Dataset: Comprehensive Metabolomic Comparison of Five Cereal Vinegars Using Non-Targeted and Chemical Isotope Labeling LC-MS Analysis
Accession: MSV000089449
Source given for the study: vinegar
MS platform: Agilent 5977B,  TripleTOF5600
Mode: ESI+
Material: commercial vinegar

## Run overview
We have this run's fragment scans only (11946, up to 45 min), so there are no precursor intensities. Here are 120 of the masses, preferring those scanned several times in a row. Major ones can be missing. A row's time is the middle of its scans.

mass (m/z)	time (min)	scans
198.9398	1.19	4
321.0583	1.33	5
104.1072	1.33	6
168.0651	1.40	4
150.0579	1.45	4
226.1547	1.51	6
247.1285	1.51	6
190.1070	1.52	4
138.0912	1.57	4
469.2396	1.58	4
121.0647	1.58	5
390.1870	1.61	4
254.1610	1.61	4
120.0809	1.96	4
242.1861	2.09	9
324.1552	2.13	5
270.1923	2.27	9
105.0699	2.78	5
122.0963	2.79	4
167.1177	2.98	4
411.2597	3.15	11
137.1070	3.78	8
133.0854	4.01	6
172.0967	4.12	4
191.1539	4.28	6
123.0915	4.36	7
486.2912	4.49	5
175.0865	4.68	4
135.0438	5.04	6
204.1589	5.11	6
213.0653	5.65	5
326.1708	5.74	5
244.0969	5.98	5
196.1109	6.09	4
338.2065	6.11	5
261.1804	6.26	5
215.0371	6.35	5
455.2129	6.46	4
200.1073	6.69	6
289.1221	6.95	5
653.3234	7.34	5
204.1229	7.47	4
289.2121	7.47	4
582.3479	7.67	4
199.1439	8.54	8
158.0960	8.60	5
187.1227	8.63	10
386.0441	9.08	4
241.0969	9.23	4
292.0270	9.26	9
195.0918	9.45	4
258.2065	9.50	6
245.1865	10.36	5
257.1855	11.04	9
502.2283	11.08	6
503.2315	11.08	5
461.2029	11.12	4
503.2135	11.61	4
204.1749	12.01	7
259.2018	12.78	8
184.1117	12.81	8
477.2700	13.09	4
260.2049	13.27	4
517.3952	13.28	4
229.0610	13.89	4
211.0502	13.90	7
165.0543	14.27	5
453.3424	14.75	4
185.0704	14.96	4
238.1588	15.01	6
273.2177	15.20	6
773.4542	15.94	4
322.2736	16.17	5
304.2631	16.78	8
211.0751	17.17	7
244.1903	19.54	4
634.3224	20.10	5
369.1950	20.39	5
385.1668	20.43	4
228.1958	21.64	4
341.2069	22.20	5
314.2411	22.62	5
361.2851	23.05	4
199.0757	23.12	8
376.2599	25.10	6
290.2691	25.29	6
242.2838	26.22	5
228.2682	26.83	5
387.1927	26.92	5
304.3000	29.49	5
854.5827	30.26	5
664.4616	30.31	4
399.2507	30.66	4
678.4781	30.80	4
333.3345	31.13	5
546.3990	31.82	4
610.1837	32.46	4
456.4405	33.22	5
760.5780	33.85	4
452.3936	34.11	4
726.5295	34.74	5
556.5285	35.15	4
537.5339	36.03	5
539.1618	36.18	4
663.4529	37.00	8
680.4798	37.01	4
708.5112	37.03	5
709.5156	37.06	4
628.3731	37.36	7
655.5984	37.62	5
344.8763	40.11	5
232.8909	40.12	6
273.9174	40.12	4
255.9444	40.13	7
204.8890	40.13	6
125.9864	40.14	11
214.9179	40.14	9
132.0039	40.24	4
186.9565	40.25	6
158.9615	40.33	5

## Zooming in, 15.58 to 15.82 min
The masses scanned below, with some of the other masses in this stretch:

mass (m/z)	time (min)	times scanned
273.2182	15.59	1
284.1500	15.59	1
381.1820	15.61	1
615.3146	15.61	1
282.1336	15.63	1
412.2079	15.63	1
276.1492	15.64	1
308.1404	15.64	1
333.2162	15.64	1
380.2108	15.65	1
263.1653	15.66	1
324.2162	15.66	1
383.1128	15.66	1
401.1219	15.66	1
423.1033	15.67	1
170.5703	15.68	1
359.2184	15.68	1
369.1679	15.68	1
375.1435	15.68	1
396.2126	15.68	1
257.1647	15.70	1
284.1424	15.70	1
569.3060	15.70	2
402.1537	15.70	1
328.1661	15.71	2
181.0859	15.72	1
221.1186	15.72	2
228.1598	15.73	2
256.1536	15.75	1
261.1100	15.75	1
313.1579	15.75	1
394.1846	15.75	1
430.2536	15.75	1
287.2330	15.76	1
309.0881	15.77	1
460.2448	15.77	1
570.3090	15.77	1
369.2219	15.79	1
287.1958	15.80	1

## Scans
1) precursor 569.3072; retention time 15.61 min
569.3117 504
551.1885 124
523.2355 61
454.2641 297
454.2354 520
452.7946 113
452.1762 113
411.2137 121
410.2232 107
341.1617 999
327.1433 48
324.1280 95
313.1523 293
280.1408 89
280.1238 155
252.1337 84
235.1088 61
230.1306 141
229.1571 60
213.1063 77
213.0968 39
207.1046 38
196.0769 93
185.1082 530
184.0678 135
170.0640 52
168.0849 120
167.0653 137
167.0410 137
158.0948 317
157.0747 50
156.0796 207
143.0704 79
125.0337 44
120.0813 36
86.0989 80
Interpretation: Likely formula C29H40N6O6 ([M+H]+, ion C29H41N6O6+). This scan alone may not settle the call. (p = 0.90).
Peak formulas, by exact mass: 143.0704 C7H11O3+ | 185.1082 C12H13N2+ | 196.0769 C13H10NO+ | 235.1088 C12H15N2O3+ | 280.1238 C22H16+• | 280.1408 C12H18N5O3+ | 313.1523 C13H21N4O5+ | 341.1617 C18H21N4O3+ | 410.2232 C27H28N3O+ | 411.2137 C21H27N6O3+ | 454.2354 C25H32N3O5+ | 569.3117 C29H41N6O6+ precursor

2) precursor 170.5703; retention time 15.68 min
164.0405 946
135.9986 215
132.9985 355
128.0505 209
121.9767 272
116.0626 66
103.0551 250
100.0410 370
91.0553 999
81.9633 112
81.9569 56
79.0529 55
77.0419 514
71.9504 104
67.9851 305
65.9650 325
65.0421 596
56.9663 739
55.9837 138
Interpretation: No confident formula. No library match.

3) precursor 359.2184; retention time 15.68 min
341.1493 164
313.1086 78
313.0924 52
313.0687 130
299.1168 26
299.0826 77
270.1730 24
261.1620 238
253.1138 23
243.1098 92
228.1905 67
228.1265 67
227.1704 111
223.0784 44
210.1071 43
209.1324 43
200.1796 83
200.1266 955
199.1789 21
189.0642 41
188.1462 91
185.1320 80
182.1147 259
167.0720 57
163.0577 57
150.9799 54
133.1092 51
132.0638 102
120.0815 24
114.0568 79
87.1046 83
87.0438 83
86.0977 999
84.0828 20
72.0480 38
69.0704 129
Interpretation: Low-mass fragments fit 87.0438 C4H7O2+, 86.0977 C5H12N+, 69.0704 C5H9+. Commonly read as 86.0977 (leucine or isoleucine immonium), though other structures fit. No confident formula. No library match.

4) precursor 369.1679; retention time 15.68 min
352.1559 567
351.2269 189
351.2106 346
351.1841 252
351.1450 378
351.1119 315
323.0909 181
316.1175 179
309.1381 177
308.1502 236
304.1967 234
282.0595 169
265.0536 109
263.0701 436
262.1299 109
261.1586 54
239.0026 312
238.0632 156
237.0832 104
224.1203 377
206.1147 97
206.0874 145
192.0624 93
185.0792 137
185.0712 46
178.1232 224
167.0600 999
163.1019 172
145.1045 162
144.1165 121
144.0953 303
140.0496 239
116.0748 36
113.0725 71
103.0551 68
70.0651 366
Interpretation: Low-mass fragments fit 103.0551 C8H7+, 70.0651 C4H8N+. Commonly read as 70.0651 (proline immonium), though other structures fit. No confident formula. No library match.

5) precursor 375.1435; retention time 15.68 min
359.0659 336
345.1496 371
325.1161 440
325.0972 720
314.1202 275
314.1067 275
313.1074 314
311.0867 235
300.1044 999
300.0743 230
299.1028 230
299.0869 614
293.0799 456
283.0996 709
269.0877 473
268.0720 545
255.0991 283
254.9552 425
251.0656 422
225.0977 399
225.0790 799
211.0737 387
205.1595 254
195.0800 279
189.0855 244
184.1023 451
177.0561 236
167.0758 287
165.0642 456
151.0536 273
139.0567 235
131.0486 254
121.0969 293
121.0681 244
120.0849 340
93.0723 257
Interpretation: Mass differences fit C6H12O6 to 195.0800. Low-mass fragments fit 121.0969 C4H13N2O2+. No confident formula. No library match.

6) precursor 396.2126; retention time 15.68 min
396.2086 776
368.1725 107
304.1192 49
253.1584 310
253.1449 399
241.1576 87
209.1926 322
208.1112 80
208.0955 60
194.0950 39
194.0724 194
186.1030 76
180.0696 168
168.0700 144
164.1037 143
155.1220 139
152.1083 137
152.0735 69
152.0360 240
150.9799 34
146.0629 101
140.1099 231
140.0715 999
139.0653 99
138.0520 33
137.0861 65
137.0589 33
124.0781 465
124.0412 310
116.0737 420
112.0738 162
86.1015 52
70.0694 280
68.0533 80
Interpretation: Low-mass fragments fit 152.1083 C9H14NO+, 140.0715 C7H10NO2+. No confident formula. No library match.

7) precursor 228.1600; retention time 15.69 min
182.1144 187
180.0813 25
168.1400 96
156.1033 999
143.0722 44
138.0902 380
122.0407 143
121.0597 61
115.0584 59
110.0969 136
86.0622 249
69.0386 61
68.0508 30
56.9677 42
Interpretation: The ion is C12H22NO3+. This scan alone may not settle the call. (p = 0.93).
Peak formulas, by exact mass: 110.0969 C7H12N+ | 156.1033 C8H14NO2+

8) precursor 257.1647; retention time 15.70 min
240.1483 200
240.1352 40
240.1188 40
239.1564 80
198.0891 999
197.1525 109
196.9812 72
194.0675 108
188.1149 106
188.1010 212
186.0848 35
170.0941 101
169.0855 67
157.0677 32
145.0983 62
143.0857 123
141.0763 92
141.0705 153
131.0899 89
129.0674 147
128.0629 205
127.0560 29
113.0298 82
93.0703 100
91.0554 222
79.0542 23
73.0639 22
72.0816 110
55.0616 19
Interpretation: Likely formula C16H20N2O ([M+H]+, ion C16H21N2O+). Much of the strong signal is not assigned to this ion.

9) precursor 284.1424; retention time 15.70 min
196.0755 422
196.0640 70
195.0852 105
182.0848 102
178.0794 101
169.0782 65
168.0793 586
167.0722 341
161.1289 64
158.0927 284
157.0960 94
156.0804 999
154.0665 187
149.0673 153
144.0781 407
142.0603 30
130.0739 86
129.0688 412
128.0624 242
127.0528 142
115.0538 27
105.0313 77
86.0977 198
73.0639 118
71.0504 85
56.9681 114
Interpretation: Low-mass fragments fit 86.0977 C5H12N+, 71.0504 C4H7O+. Commonly read as 86.0977 (leucine or isoleucine immonium), though other structures fit. No confident formula. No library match.

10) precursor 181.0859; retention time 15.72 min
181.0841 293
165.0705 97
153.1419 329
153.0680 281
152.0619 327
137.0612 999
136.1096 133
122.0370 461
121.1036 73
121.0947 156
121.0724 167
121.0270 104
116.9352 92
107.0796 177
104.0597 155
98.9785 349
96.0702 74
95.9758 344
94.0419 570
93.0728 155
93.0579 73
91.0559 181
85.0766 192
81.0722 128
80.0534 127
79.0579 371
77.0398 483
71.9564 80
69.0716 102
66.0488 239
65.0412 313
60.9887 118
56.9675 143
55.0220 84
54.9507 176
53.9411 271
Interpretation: Likely formula C10H12O3 ([M+H]+, ion C10H13O3+). Much of the strong signal is not assigned to this ion.

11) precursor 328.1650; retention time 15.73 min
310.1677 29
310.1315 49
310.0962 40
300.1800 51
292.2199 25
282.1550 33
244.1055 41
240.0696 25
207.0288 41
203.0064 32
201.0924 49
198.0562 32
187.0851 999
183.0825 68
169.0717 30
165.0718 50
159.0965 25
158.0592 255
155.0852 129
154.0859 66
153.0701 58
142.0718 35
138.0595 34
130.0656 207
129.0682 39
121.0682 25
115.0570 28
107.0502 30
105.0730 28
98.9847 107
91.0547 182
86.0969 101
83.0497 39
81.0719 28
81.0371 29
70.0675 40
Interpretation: Low-mass fragments fit 130.0656 C9H8N+, 91.0547 C7H7+, 86.0969 C5H12N+. Commonly read as 130.0656 (indole methylene), 91.0547 (benzyl or tropylium), though other structures fit. No confident formula. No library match.

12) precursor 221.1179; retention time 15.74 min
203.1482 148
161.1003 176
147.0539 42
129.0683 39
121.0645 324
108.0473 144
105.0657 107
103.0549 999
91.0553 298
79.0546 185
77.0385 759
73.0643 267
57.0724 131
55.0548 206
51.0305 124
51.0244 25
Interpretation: The ion is C13H17O3+. (p = 0.99).
Peak formulas, by exact mass: 55.0548 C4H7+ | 73.0643 C4H9O+ | 77.0385 C6H5+ | 79.0546 C6H7+ | 91.0553 C7H7+ | 103.0549 C8H7+ | 121.0645 C8H9O+

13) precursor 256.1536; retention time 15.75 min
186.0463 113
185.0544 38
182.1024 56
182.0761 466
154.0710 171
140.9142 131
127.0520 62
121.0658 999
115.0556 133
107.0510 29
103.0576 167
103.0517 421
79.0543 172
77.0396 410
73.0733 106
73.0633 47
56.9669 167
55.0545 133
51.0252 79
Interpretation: Best ion formula, uncertain: C13H22NO4+. (p = 0.67).
Peak formulas, by exact mass: 55.0545 C4H7+ | 77.0396 C6H5+ | 79.0543 C6H7+ | 115.0556 C9H7+ | 121.0658 C8H9O+

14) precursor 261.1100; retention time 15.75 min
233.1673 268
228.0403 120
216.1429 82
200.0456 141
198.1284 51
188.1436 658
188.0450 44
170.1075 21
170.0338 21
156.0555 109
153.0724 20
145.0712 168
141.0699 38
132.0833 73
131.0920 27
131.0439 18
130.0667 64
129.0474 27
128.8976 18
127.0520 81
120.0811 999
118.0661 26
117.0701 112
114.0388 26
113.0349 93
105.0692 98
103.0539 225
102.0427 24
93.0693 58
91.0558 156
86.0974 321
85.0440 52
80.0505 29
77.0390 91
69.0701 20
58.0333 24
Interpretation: Low-mass fragments fit 156.0555 C9H6N3+, 120.0811 C8H10N+, 117.0701 C9H9+, 103.0539 C8H7+, 86.0974 C5H12N+, 77.0390 C6H5+. Commonly read as 120.0811 (phenylalanine immonium), 86.0974 (leucine or isoleucine immonium), though other structures fit. No confident formula. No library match.

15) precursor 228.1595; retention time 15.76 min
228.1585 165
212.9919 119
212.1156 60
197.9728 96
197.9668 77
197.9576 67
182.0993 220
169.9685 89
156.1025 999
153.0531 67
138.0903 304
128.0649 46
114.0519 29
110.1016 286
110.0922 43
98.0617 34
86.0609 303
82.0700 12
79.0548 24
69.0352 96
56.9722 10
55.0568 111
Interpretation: Likely formula C12H21NO3 ([M+H]+, ion C12H22NO3+). (p = 0.70).
Peak formulas, by exact mass: 86.0609 C4H8NO+ | 156.1025 C8H14NO2+ | 228.1585 C12H22NO3+ precursor

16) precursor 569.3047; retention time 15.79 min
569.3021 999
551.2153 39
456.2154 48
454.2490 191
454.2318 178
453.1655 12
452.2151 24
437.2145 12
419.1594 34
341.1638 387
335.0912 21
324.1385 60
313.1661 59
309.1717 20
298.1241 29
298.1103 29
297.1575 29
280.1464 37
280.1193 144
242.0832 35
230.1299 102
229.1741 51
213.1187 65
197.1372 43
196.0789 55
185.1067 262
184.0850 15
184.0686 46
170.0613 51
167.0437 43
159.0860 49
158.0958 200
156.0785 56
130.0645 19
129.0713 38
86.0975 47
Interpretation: Low-mass fragments fit 129.0713 C10H9+, 86.0975 C5H12N+. No confident formula. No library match.

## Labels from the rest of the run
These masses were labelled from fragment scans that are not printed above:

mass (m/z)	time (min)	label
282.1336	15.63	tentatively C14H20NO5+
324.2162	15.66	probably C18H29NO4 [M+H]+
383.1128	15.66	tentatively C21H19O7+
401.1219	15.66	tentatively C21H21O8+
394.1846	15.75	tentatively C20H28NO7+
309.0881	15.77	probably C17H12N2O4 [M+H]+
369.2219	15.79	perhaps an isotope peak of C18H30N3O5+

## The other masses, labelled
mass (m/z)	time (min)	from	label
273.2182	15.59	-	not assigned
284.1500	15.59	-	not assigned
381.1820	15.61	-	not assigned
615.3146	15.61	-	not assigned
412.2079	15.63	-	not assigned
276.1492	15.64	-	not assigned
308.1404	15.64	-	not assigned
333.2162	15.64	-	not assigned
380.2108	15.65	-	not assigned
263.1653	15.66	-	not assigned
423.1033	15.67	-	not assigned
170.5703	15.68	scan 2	not assigned
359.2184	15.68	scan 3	not assigned
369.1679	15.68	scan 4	not assigned
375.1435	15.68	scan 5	not assigned
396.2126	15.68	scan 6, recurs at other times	not assigned (perhaps background, or a peak's tail)
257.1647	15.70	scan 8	probably C16H20N2O [M+H]+ (the spectrum may be mixed)
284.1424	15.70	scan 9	not assigned
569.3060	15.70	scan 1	probably C29H40N6O6 [M+H]+
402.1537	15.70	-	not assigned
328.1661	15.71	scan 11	not assigned
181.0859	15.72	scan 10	probably C10H12O3 [M+H]+ (the spectrum may be mixed)
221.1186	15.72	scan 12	C13H17O3+
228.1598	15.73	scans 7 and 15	probably C12H21NO3 [M+H]+
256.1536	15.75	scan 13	tentatively C13H22NO4+
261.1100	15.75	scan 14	not assigned
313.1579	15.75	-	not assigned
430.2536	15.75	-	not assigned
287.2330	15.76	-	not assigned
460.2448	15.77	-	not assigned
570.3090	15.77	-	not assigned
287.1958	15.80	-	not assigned